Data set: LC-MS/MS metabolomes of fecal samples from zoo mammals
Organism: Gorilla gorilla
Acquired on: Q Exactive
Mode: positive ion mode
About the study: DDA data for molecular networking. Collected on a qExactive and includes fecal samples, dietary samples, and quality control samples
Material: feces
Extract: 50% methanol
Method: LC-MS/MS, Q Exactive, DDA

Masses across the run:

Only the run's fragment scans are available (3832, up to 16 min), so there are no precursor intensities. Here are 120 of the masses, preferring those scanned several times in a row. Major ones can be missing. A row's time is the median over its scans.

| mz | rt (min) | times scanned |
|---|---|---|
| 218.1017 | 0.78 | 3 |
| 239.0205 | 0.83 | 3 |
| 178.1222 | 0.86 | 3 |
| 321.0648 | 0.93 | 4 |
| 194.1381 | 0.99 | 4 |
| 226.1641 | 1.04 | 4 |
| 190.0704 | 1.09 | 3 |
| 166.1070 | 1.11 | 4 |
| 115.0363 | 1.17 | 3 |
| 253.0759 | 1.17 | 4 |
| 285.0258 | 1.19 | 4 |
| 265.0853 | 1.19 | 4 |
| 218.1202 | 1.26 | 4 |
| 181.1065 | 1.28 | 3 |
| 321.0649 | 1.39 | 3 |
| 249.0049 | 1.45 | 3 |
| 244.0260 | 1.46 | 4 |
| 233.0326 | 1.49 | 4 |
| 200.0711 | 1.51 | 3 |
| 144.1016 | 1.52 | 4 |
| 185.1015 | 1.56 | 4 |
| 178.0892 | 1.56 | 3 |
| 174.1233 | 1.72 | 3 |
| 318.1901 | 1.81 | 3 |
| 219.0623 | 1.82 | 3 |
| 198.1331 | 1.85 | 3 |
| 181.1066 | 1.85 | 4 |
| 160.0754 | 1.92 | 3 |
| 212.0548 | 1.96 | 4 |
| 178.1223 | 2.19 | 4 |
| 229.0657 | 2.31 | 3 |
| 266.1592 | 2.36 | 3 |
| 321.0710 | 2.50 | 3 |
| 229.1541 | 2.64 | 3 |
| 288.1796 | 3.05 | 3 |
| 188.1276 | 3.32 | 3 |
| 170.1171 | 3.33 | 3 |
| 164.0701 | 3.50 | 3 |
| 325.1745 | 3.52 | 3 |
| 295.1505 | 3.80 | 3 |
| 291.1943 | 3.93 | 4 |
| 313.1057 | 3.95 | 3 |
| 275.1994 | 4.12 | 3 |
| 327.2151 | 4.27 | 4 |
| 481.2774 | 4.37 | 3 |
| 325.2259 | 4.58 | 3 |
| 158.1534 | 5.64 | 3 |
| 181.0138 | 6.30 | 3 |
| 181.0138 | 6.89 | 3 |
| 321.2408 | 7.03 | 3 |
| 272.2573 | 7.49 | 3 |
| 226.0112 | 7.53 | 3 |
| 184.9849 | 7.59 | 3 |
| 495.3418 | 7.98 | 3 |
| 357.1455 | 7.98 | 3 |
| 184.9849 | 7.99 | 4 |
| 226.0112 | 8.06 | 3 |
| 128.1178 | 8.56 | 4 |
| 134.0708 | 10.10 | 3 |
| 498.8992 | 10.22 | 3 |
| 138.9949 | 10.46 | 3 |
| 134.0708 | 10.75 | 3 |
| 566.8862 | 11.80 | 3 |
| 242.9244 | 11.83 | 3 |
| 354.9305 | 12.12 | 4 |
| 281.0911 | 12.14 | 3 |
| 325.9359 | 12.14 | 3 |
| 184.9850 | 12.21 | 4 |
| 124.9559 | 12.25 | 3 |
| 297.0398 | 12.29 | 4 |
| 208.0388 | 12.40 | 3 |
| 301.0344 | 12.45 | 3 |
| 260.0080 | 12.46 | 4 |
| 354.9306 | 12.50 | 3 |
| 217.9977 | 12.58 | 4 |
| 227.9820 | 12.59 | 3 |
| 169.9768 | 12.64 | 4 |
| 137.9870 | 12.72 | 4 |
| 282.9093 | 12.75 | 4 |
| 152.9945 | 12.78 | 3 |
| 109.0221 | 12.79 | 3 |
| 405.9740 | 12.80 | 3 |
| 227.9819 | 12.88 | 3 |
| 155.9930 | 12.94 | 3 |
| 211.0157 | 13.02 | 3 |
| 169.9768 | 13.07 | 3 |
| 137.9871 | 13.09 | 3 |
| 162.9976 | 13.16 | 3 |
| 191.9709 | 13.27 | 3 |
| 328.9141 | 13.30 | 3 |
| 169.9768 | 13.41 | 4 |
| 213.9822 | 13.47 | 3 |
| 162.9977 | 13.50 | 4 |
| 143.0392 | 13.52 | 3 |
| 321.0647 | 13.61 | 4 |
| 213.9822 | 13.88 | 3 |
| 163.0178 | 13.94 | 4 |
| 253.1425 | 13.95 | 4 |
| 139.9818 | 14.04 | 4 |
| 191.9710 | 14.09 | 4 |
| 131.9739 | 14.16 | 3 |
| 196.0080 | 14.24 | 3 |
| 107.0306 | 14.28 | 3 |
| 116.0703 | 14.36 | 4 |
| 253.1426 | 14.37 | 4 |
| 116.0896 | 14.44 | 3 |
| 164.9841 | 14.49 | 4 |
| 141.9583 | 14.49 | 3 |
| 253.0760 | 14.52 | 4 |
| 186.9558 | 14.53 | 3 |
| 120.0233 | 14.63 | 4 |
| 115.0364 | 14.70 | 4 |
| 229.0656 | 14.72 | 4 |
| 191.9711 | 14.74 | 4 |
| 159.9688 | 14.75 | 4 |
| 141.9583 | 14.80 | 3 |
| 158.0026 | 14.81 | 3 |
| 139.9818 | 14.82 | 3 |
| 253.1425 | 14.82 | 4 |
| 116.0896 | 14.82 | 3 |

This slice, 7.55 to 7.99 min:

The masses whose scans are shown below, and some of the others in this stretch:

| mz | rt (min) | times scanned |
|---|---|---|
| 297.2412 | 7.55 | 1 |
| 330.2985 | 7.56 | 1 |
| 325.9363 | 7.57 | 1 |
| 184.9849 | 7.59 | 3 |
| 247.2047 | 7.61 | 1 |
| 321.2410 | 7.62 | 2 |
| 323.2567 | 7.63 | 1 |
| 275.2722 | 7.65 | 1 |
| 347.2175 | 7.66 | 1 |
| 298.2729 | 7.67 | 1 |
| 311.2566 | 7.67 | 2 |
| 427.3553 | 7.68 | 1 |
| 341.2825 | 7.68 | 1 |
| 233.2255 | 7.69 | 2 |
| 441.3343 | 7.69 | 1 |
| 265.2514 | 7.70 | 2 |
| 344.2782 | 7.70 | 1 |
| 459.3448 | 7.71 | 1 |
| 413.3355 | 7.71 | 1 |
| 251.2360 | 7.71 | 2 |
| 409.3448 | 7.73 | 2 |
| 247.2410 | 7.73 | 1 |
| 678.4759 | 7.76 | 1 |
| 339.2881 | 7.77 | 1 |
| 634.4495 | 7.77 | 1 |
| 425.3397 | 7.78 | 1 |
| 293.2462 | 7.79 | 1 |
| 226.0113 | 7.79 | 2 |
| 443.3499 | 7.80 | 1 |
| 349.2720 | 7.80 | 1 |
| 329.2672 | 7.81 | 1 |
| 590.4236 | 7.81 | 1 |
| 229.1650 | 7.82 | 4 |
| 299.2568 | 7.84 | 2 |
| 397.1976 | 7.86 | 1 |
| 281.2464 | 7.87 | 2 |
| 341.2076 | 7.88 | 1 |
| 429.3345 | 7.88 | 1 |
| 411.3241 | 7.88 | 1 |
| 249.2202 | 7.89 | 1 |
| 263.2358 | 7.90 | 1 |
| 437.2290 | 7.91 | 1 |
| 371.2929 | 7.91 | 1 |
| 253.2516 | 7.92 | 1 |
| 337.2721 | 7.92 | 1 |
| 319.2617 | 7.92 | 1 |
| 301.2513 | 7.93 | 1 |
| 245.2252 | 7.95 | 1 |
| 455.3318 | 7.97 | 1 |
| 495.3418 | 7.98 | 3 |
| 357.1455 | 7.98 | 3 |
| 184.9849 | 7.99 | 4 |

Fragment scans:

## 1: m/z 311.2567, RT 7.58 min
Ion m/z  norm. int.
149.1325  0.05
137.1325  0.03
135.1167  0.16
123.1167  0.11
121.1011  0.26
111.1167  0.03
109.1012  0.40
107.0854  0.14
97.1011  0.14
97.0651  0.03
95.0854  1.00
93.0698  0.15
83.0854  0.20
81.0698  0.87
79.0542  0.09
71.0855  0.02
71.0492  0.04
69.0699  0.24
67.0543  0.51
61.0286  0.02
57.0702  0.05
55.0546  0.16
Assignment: Composition C19H35O3+; not identified further. Confidence 1.00. Class: Fatty Acyls.
Peak assignments: m/z 149.1325 C11H17+; m/z 135.1167 C10H15+; m/z 123.1167 C9H15+; m/z 121.1011 C9H13+; m/z 109.1012 C8H13+; m/z 107.0854 C8H11+; m/z 97.1011 C7H13+; m/z 95.0854 C7H11+; m/z 93.0698 C7H9+; m/z 83.0854 C6H11+; m/z 81.0698 C6H9+; m/z 79.0542 C6H7+; m/z 69.0699 C5H9+; m/z 67.0543 C5H7+; m/z 57.0702 C4H9+; m/z 55.0546 C4H7+

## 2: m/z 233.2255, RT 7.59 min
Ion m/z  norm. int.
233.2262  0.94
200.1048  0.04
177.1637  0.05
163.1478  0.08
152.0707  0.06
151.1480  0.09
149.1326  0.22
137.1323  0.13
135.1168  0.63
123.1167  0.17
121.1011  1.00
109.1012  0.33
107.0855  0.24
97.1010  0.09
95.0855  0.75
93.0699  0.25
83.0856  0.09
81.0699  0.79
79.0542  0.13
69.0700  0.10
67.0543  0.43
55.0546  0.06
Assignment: Composition C17H29+; not identified further. Confidence 1.00.
Peak assignments: m/z 233.2262 C17H29+ precursor; m/z 177.1637 C13H21+ (C4H8 lost); m/z 163.1478 C12H19+ (C5H10 lost); m/z 151.1480 C11H19+ (C6H10 lost); m/z 149.1326 C11H17+ (C6H12 lost); m/z 137.1323 C10H17+ (C7H12 lost); m/z 135.1168 C10H15+ (C7H14 lost); m/z 123.1167 C9H15+; m/z 121.1011 C9H13+; m/z 109.1012 C8H13+; m/z 107.0855 C8H11+; m/z 97.1010 C7H13+; m/z 95.0855 C7H11+; m/z 93.0699 C7H9+; m/z 83.0856 C6H11+; m/z 81.0699 C6H9+; m/z 79.0542 C6H7+; m/z 69.0700 C5H9+; m/z 67.0543 C5H7+; m/z 55.0546 C4H7+

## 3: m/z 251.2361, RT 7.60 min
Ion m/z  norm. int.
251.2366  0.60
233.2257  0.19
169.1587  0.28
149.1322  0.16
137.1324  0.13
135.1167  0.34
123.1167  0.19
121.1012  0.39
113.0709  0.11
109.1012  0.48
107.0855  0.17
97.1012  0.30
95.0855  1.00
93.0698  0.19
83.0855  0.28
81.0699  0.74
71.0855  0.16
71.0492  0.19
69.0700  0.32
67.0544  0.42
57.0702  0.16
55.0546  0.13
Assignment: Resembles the [M+H-H2O]+ spectrum of FA 18:1 (m/z 265.2526); the precursor differs by -CH2. Ion formula C17H31O+.
Peak assignments: m/z 251.2366 C17H31O+ precursor; m/z 233.2257 C17H29+ (H2O lost); m/z 149.1322 C11H17+; m/z 137.1324 C10H17+; m/z 135.1167 C10H15+; m/z 123.1167 C9H15+; m/z 121.1012 C9H13+; m/z 109.1012 C8H13+; m/z 107.0855 C8H11+; m/z 97.1012 C7H13+; m/z 95.0855 C7H11+; m/z 93.0698 C7H9+; m/z 83.0855 C6H11+; m/z 81.0699 C6H9+; m/z 71.0855 C5H11+; m/z 71.0492 C4H7O+; m/z 69.0700 C5H9+; m/z 67.0544 C5H7+; m/z 57.0702 C4H9+; m/z 55.0546 C4H7+

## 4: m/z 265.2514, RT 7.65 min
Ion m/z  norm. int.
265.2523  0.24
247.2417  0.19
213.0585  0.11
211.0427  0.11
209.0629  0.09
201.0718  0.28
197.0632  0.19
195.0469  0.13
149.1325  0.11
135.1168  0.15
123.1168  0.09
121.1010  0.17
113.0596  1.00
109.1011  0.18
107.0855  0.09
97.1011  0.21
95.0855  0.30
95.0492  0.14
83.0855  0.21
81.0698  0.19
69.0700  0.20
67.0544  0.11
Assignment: Composition C18H33O+; not identified further. Confidence 1.00. Class: Fatty Acyls.
Peak assignments: m/z 265.2523 C18H33O+ precursor; m/z 247.2417 C18H31+ (H2O lost); m/z 149.1325 C11H17+; m/z 135.1168 C10H15+; m/z 123.1168 C9H15+; m/z 121.1010 C9H13+; m/z 109.1011 C8H13+; m/z 107.0855 C8H11+; m/z 97.1011 C7H13+; m/z 95.0855 C7H11+; m/z 95.0492 C6H7O+; m/z 83.0855 C6H11+; m/z 81.0698 C6H9+; m/z 69.0700 C5H9+; m/z 67.0544 C5H7+

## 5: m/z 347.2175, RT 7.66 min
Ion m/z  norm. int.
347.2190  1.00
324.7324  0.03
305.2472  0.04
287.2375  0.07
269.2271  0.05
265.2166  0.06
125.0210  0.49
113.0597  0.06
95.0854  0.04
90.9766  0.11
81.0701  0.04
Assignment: Tentative composition C19H32NaO4+. Another ion of the same compound would help confirm this. Confidence 0.56.
Peak assignments: m/z 347.2190 C19H32NaO4+ precursor; m/z 265.2166 C17H29O2+ (C2H3NaO2 lost); m/z 125.0210 C4H6NaO3+; m/z 113.0597 C6H9O2+; m/z 95.0854 C7H11+; m/z 81.0701 C6H9+

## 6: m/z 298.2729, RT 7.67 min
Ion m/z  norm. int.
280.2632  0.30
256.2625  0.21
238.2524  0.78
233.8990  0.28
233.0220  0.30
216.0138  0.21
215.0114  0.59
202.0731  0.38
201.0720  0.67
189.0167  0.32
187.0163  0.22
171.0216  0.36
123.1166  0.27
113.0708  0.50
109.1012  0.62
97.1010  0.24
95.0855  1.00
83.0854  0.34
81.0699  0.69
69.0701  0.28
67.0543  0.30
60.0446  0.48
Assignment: Composition C18H36NO2+; not identified further. Confidence 0.99.
Peak assignments: m/z 280.2632 C18H34NO+ (H2O lost); m/z 256.2625 C16H34NO+ (C2H2O lost); m/z 238.2524 C16H32N+ (C2H4O2 lost); m/z 123.1166 C9H15+; m/z 109.1012 C8H13+; m/z 97.1010 C7H13+; m/z 95.0855 C7H11+; m/z 83.0854 C6H11+; m/z 81.0699 C6H9+; m/z 69.0701 C5H9+; m/z 67.0543 C5H7+; m/z 60.0446 C2H6NO+
Structure candidates for C18H35NO2 [M+H]+, most likely first: 0.08 CCCCCCC=CCCCCCC(O)C(C)NC(C)=O (in silico); 0.92 something else

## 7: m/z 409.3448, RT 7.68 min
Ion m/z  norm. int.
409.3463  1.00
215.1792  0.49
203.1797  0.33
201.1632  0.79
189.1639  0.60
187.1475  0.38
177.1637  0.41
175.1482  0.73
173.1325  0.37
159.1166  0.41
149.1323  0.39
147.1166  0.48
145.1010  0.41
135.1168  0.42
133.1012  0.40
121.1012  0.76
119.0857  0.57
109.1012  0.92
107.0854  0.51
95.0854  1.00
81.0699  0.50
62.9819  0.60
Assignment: Composition C29H45O+; not identified further. Confidence 1.00.
Peak assignments: m/z 409.3463 C29H45O+ precursor; m/z 215.1792 C16H23+; m/z 203.1797 C15H23+; m/z 201.1632 C15H21+; m/z 189.1639 C14H21+; m/z 187.1475 C14H19+; m/z 177.1637 C13H21+; m/z 175.1482 C13H19+; m/z 173.1325 C13H17+; m/z 159.1166 C12H15+; m/z 149.1323 C11H17+; m/z 147.1166 C11H15+; m/z 145.1010 C11H13+; m/z 135.1168 C10H15+; m/z 133.1012 C10H13+; m/z 121.1012 C9H13+; m/z 119.0857 C9H11+; m/z 109.1012 C8H13+; m/z 107.0854 C8H11+; m/z 95.0854 C7H11+; m/z 81.0699 C6H9+

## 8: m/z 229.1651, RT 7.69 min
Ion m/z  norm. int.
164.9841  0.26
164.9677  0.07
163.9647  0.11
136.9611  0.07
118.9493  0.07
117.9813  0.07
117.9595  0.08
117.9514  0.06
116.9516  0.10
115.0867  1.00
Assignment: Composition C10H21N4O2+; not identified further. Confidence 0.99.
Peak assignments: m/z 115.0867 C5H11N2O+

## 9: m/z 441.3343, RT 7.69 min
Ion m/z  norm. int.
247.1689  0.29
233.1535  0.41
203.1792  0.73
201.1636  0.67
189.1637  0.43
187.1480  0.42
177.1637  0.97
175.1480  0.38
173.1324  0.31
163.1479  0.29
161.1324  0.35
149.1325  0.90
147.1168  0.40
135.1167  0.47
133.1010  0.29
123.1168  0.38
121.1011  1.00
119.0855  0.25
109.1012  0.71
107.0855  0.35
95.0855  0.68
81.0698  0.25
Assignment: Composition C29H45O3+; not identified further. Confidence 1.00.
Peak assignments: m/z 247.1689 C16H23O2+; m/z 233.1535 C15H21O2+; m/z 203.1792 C15H23+; m/z 201.1636 C15H21+; m/z 189.1637 C14H21+; m/z 187.1480 C14H19+; m/z 177.1637 C13H21+; m/z 175.1480 C13H19+; m/z 173.1324 C13H17+; m/z 163.1479 C12H19+; m/z 161.1324 C12H17+; m/z 149.1325 C11H17+; m/z 147.1168 C11H15+; m/z 135.1167 C10H15+; m/z 133.1010 C10H13+; m/z 123.1168 C9H15+; m/z 121.1011 C9H13+; m/z 119.0855 C9H11+; m/z 109.1012 C8H13+; m/z 107.0855 C8H11+; m/z 95.0855 C7H11+; m/z 81.0698 C6H9+

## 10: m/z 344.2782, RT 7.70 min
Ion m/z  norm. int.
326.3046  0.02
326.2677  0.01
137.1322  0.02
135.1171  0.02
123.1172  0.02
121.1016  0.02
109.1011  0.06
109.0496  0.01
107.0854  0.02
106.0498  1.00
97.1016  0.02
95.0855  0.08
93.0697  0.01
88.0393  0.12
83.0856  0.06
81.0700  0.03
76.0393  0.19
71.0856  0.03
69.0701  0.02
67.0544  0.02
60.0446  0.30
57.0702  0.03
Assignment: [M+H]+ of Ser-C16:0 (C19H37NO4); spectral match. CCCCCCCCCCCCCCCC(=O)NC(CO)C(=O)O Chain, branch and double-bond positions are not determined.
Peak assignments: m/z 123.1172 C9H15+; m/z 109.1011 C8H13+; m/z 106.0498 C3H8NO3+; m/z 97.1016 C7H13+; m/z 95.0855 C7H11+; m/z 88.0393 C3H6NO2+; m/z 83.0856 C6H11+; m/z 81.0700 C6H9+; m/z 71.0856 C5H11+; m/z 69.0701 C5H9+; m/z 67.0544 C5H7+; m/z 60.0446 C2H6NO+; m/z 57.0702 C4H9+

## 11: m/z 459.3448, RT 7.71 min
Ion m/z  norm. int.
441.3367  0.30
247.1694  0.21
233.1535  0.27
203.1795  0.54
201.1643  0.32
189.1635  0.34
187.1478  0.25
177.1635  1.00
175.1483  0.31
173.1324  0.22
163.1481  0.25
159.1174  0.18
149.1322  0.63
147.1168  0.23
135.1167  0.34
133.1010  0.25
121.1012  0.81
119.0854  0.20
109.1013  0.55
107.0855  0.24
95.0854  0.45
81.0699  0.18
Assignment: Ion C29H47O4+, likely [M+H]+ of C29H46O4; structure open. Confidence 0.95. Class: Prenol lipids.
Peak assignments: m/z 441.3367 C29H45O3+ (H2O lost); m/z 247.1694 C16H23O2+; m/z 233.1535 C15H21O2+; m/z 203.1795 C15H23+; m/z 201.1643 C15H21+; m/z 189.1635 C14H21+; m/z 187.1478 C14H19+; m/z 177.1635 C13H21+; m/z 175.1483 C13H19+; m/z 173.1324 C13H17+; m/z 163.1481 C12H19+; m/z 159.1174 C12H15+; m/z 149.1322 C11H17+; m/z 147.1168 C11H15+; m/z 135.1167 C10H15+; m/z 133.1010 C10H13+; m/z 121.1012 C9H13+; m/z 119.0854 C9H11+; m/z 109.1013 C8H13+; m/z 107.0855 C8H11+; m/z 95.0854 C7H11+; m/z 81.0699 C6H9+

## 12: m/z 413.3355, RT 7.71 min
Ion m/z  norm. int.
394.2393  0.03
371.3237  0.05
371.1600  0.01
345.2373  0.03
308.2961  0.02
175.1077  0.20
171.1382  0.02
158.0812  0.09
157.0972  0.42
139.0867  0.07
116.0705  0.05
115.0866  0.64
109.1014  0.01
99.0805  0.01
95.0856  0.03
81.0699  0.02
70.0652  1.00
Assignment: Ion C23H45N2O4+, likely [M+H]+ of C23H44N2O4; structure open. Confidence 0.97. Class: Carboxylic acids and derivatives.
Peak assignments: m/z 175.1077 C7H15N2O3+; m/z 158.0812 C7H12NO3+; m/z 157.0972 C7H13N2O2+; m/z 139.0867 C7H11N2O+; m/z 116.0705 C5H10NO2+; m/z 115.0866 C5H11N2O+; m/z 70.0652 C4H8N+

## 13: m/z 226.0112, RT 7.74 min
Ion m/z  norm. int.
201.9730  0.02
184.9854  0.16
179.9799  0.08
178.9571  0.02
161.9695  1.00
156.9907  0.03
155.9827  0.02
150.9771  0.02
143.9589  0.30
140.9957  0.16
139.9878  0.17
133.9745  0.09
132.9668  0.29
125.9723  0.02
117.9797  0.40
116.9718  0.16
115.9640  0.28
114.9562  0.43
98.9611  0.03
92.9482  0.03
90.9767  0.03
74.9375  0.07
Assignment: Reads as inorganic or metal-containing ion. Confidence 0.80.

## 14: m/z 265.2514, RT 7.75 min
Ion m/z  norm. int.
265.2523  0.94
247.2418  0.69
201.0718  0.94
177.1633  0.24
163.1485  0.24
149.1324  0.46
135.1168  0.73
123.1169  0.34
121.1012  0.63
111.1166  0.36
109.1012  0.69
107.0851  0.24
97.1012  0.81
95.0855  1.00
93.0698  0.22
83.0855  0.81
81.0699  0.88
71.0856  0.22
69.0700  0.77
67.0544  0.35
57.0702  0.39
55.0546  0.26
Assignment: FA 18:1, C18H34O2, [M+H-H2O]+ (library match). (fatty acid).
Peak assignments: m/z 265.2523 C18H33O+ precursor; m/z 247.2418 C18H31+ (H2O lost); m/z 177.1633 C13H21+ (C5H12O lost); m/z 163.1485 C12H19+; m/z 149.1324 C11H17+; m/z 135.1168 C10H15+; m/z 123.1169 C9H15+; m/z 121.1012 C9H13+; m/z 111.1166 C8H15+; m/z 109.1012 C8H13+; m/z 107.0851 C8H11+; m/z 97.1012 C7H13+; m/z 95.0855 C7H11+; m/z 93.0698 C7H9+; m/z 83.0855 C6H11+; m/z 81.0699 C6H9+; m/z 71.0856 C5H11+; m/z 69.0700 C5H9+; m/z 67.0544 C5H7+; m/z 57.0702 C4H9+; m/z 55.0546 C4H7+

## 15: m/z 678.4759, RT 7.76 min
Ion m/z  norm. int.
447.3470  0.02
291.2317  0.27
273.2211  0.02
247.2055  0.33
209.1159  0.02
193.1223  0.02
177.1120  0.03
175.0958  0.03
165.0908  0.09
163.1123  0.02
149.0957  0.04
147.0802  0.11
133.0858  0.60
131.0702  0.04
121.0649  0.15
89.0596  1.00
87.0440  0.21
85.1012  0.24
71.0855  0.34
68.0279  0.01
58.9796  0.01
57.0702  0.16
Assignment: Ion C35H68NO11+, likely [M+NH4]+ of C35H64O11; structure open. Confidence 0.99. Class: Phenol ethers.
Peak assignments: m/z 291.2317 C19H31O2+; m/z 247.2055 C17H27O+; m/z 165.0908 C10H13O2+; m/z 147.0802 C10H11O+; m/z 133.0858 C6H13O3+; m/z 121.0649 C8H9O+; m/z 89.0596 C4H9O2+; m/z 87.0440 C4H7O2+; m/z 85.1012 C6H13+; m/z 71.0855 C5H11+; m/z 57.0702 C4H9+
Structure candidates for C35H64O11 [M+NH4]+, most likely first: 0.29 CCCCCCCCCc1ccc(OCCOCCOCCOCCOCCOCCOCCOCCOCCOCCO)cc1; 0.14 CCCCCCC(C)(C)c1ccc(OCCOCCOCCOCCOCCOCCOCCOCCOCCOCCO)cc1; 0.06 CC(C)C(C)CC(C)(C)c1ccc(OCCOCCOCCOCCOCCOCCOCCOCCOCCOCCO)cc1; 0.03 CC(C)CCCCCCc1ccc(OCCOCCOCCOCCOCCOCCOCCOCCOCCOCCO)cc1; 0.48 something else

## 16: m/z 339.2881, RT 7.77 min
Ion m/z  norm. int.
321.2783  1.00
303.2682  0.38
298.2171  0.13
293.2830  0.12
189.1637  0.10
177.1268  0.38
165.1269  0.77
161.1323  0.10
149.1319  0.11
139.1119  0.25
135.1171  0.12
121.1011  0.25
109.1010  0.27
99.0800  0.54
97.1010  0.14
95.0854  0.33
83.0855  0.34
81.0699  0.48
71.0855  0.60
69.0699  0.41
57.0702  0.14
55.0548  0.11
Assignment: Composition C21H39O3+; not identified further. Confidence 1.00.
Peak assignments: m/z 321.2783 C21H37O2+ (H2O lost); m/z 303.2682 C21H35O+ (2 H2O lost); m/z 293.2830 C20H37O+ (CH2O2 lost); m/z 177.1268 C12H17O+; m/z 165.1269 C11H17O+; m/z 161.1323 C12H17+; m/z 149.1319 C11H17+; m/z 139.1119 C9H15O+; m/z 135.1171 C10H15+; m/z 121.1011 C9H13+; m/z 109.1010 C8H13+; m/z 99.0800 C6H11O+; m/z 97.1010 C7H13+; m/z 95.0854 C7H11+; m/z 83.0855 C6H11+; m/z 81.0699 C6H9+; m/z 71.0855 C5H11+; m/z 69.0699 C5H9+; m/z 57.0702 C4H9+; m/z 55.0548 C4H7+

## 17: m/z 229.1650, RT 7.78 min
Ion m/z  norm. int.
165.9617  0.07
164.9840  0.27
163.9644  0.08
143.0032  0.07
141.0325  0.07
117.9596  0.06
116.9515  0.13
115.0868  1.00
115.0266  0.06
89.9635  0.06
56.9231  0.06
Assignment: Composition C10H21N4O2+; not identified further. Confidence 0.99.
Peak assignments: m/z 115.0868 C5H11N2O+

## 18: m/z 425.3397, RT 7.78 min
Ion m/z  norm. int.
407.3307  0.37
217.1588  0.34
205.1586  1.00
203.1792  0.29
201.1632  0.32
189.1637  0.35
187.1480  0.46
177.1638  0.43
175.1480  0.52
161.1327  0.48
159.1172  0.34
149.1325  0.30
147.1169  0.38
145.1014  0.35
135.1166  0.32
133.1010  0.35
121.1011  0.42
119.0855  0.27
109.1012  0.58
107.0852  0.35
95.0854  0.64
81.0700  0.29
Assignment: Composition C29H45O2+; not identified further. Confidence 1.00.
Peak assignments: m/z 407.3307 C29H43O+ (H2O lost); m/z 217.1588 C15H21O+; m/z 205.1586 C14H21O+; m/z 203.1792 C15H23+; m/z 201.1632 C15H21+; m/z 189.1637 C14H21+; m/z 187.1480 C14H19+; m/z 177.1638 C13H21+; m/z 175.1480 C13H19+; m/z 161.1327 C12H17+; m/z 159.1172 C12H15+; m/z 149.1325 C11H17+; m/z 147.1169 C11H15+; m/z 145.1014 C11H13+; m/z 135.1166 C10H15+; m/z 133.1010 C10H13+; m/z 121.1011 C9H13+; m/z 119.0855 C9H11+; m/z 109.1012 C8H13+; m/z 107.0852 C8H11+; m/z 95.0854 C7H11+; m/z 81.0700 C6H9+

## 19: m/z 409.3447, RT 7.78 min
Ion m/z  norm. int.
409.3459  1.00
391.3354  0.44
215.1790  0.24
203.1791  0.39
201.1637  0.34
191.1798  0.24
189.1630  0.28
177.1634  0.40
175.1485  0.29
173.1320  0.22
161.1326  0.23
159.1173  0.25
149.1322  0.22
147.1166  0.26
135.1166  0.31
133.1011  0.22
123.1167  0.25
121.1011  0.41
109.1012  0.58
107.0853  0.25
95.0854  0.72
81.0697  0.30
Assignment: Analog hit: methyl betulonate | C=C(C)C1CCC2(C(=O)OC)CCC3(C)C(CCC4C5(C)CCC(=O)C(C)(C)C5CCC43C)C12 | [M+H-H2O]+ | delta -42.0106 | -C2H2O. That gives C29H45O+. The scaffold is a hypothesis.
Peak assignments: m/z 409.3459 C29H45O+ precursor; m/z 391.3354 C29H43+ (H2O lost); m/z 215.1790 C16H23+; m/z 203.1791 C15H23+; m/z 201.1637 C15H21+; m/z 191.1798 C14H23+; m/z 189.1630 C14H21+; m/z 177.1634 C13H21+; m/z 175.1485 C13H19+; m/z 173.1320 C13H17+; m/z 161.1326 C12H17+; m/z 159.1173 C12H15+; m/z 149.1322 C11H17+; m/z 147.1166 C11H15+; m/z 135.1166 C10H15+; m/z 133.1011 C10H13+; m/z 123.1167 C9H15+; m/z 121.1011 C9H13+; m/z 109.1012 C8H13+; m/z 107.0853 C8H11+; m/z 95.0854 C7H11+; m/z 81.0697 C6H9+

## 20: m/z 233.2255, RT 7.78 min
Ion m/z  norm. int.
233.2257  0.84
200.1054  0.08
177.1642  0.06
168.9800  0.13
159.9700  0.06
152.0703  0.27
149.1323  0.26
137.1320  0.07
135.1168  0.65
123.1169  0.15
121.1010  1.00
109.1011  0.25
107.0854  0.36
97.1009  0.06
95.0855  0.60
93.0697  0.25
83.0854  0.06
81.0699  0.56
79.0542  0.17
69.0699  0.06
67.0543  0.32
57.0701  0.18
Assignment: Composition C17H29+; not identified further. Confidence 1.00.
Peak assignments: m/z 233.2257 C17H29+ precursor; m/z 177.1642 C13H21+ (C4H8 lost); m/z 149.1323 C11H17+ (C6H12 lost); m/z 137.1320 C10H17+ (C7H12 lost); m/z 135.1168 C10H15+ (C7H14 lost); m/z 123.1169 C9H15+; m/z 121.1010 C9H13+; m/z 109.1011 C8H13+; m/z 107.0854 C8H11+; m/z 97.1009 C7H13+; m/z 95.0855 C7H11+; m/z 93.0697 C7H9+; m/z 83.0854 C6H11+; m/z 81.0699 C6H9+; m/z 79.0542 C6H7+; m/z 69.0699 C5H9+; m/z 67.0543 C5H7+; m/z 57.0701 C4H9+

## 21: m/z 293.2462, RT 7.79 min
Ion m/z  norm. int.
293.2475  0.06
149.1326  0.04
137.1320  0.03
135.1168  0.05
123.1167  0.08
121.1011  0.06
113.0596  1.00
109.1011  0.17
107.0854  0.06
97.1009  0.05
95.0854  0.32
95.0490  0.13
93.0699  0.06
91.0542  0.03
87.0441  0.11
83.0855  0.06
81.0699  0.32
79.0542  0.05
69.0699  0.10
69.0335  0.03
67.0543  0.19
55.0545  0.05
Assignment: Composition C19H33O2+; not identified further. Confidence 1.00.
Peak assignments: m/z 293.2475 C19H33O2+ precursor; m/z 135.1168 C10H15+; m/z 123.1167 C9H15+; m/z 121.1011 C9H13+; m/z 113.0596 C6H9O2+; m/z 109.1011 C8H13+; m/z 107.0854 C8H11+; m/z 97.1009 C7H13+; m/z 95.0854 C7H11+; m/z 95.0490 C6H7O+; m/z 93.0699 C7H9+; m/z 87.0441 C4H7O2+; m/z 83.0855 C6H11+; m/z 81.0699 C6H9+; m/z 79.0542 C6H7+; m/z 69.0699 C5H9+; m/z 67.0543 C5H7+; m/z 55.0545 C4H7+
Structure candidates for C19H32O2 [M+H]+, most likely first: 0.08 1-hydroxynonadeca-2,5,10-trien-4-one, CCCCCCCCC=CCCCC=CC(=O)C=CCO; 0.92 something else

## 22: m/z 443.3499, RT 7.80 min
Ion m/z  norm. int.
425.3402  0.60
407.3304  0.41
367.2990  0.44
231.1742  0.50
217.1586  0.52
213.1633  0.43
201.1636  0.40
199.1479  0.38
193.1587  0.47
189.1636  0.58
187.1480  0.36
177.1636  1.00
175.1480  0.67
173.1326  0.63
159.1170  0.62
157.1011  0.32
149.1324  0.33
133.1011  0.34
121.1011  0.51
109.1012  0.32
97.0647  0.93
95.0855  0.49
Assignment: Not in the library, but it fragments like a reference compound (C=C(C)C1CCC2(C(=O)O)CCC3(C)C(CCC4C5(C)CCC(=O)C(C)(C)C5C(O)CC43C)C12) offset by -27.9949 = -CO. Formula C29H46O3, [M+H]+. The formula is firmer than the structure.
Peak assignments: m/z 425.3402 C29H45O2+ (H2O lost); m/z 407.3304 C29H43O+ (2 H2O lost); m/z 231.1742 C16H23O+; m/z 217.1586 C15H21O+; m/z 213.1633 C16H21+; m/z 201.1636 C15H21+; m/z 199.1479 C15H19+; m/z 193.1587 C13H21O+; m/z 189.1636 C14H21+; m/z 187.1480 C14H19+; m/z 177.1636 C13H21+; m/z 175.1480 C13H19+; m/z 173.1326 C13H17+; m/z 159.1170 C12H15+; m/z 157.1011 C12H13+; m/z 149.1324 C11H17+; m/z 133.1011 C10H13+; m/z 121.1011 C9H13+; m/z 109.1012 C8H13+; m/z 95.0855 C7H11+

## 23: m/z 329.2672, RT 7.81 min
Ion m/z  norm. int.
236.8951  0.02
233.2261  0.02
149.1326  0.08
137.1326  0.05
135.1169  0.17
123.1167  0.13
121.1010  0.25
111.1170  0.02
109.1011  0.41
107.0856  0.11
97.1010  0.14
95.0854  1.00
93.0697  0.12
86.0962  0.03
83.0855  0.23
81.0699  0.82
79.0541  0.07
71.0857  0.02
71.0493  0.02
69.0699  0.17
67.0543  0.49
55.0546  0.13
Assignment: Ion C19H37O4+, likely [M+H]+ of C19H36O4; structure open. Confidence 0.83. Class: Fatty Acyls.
Peak assignments: m/z 149.1326 C11H17+; m/z 137.1326 C10H17+; m/z 135.1169 C10H15+; m/z 123.1167 C9H15+; m/z 121.1010 C9H13+; m/z 109.1011 C8H13+; m/z 107.0856 C8H11+; m/z 97.1010 C7H13+; m/z 95.0854 C7H11+; m/z 93.0697 C7H9+; m/z 83.0855 C6H11+; m/z 81.0699 C6H9+; m/z 79.0541 C6H7+; m/z 69.0699 C5H9+; m/z 67.0543 C5H7+; m/z 55.0546 C4H7+

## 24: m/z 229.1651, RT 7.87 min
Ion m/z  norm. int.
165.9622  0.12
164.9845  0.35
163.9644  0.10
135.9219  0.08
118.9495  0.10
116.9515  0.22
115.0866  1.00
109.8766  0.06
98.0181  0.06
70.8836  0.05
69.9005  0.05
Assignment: Composition C10H21N4O2+; not identified further. Confidence 0.99.
Peak assignments: m/z 115.0866 C5H11N2O+

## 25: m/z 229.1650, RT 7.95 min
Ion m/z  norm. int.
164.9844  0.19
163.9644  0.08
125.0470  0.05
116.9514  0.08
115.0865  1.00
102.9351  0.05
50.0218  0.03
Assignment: Composition C10H21N4O2+; not identified further. Confidence 0.99.
Peak assignments: m/z 115.0865 C5H11N2O+

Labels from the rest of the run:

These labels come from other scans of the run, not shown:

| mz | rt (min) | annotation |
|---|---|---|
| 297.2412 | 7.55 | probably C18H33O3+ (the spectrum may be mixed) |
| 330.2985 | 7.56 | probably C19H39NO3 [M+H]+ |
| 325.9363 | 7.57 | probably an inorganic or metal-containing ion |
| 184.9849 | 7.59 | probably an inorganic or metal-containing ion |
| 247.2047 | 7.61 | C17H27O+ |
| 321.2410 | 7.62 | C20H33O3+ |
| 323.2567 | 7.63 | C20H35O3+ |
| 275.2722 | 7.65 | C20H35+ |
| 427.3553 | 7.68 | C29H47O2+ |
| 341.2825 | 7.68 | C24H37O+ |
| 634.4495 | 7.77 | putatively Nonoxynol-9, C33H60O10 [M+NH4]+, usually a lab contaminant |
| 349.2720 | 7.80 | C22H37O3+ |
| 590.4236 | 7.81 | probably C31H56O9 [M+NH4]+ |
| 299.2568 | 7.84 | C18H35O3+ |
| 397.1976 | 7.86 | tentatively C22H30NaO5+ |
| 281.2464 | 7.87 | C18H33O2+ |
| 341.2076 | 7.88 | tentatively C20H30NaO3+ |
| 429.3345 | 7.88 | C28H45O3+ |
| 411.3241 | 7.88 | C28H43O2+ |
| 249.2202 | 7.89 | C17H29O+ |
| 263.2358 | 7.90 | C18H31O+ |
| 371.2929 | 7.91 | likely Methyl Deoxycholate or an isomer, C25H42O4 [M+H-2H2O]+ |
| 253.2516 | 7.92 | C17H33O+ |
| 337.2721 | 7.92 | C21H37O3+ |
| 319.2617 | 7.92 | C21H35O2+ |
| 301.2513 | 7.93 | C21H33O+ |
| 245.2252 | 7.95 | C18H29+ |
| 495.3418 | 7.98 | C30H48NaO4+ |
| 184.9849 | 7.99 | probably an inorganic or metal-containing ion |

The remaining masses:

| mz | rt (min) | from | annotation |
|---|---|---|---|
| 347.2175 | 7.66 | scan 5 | tentatively C19H32NaO4+ |
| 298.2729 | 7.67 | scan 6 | C18H36NO2+ |
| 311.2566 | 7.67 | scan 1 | C19H35O3+ |
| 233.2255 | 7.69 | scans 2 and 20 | C17H29+ |
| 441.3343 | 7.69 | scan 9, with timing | probably [M+H-H2O]+ of the molecule that gives 459.3448 (C29H46O4) |
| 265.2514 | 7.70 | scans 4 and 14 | putatively FA 18:1, C18H34O2 [M+H-H2O]+ |
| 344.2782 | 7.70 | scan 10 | putatively Ser-C16:0 or an isomer, C19H37NO4 [M+H]+ |
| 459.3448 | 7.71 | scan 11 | probably C29H46O4 [M+H]+ |
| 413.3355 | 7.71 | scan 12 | probably C23H44N2O4 [M+H]+ |
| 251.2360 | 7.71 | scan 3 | C17H31O+ |
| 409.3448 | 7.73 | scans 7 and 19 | C29H45O+ |
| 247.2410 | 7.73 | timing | probably [M+H-2H2O]+ of the molecule that gives 265.2514 (putatively FA 18:1) |
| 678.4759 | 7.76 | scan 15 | probably C35H64O11 [M+NH4]+ |
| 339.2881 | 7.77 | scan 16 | C21H39O3+ |
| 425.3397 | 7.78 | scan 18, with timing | probably [M+H-H2O]+ of the molecule that gives 443.3499 (C29H46O3) |
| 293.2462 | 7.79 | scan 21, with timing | probably [M+H-2H2O]+ of the molecule that gives 329.2672 (C19H36O4) |
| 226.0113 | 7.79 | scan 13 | probably an inorganic or metal-containing ion |
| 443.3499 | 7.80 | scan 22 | probably C29H46O3 [M+H]+ |
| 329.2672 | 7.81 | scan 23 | probably C19H36O4 [M+H]+ |
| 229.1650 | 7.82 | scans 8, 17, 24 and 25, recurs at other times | C10H21N4O2+ (perhaps background, or a peak's tail) |
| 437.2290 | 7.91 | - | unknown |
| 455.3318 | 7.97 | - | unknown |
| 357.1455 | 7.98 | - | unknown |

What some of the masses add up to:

- At 7.70 min, 2 masses probably come from one molecule, putatively FA 18:1 (C18H34O2): 265.2514 [M+H-H2O]+ and 247.2410 [M+H-2H2O]+.
- At 7.71 min, 2 masses probably come from one molecule, C29H46O4: 459.3448 [M+H]+ and 441.3343 [M+H-H2O]+.
- At 7.80 min, 2 masses probably come from one molecule, C29H46O3: 443.3499 [M+H]+ and 425.3397 [M+H-H2O]+.
- At 7.81 min, 2 masses probably come from one molecule, C19H36O4: 329.2672 [M+H]+ and 293.2462 [M+H-2H2O]+.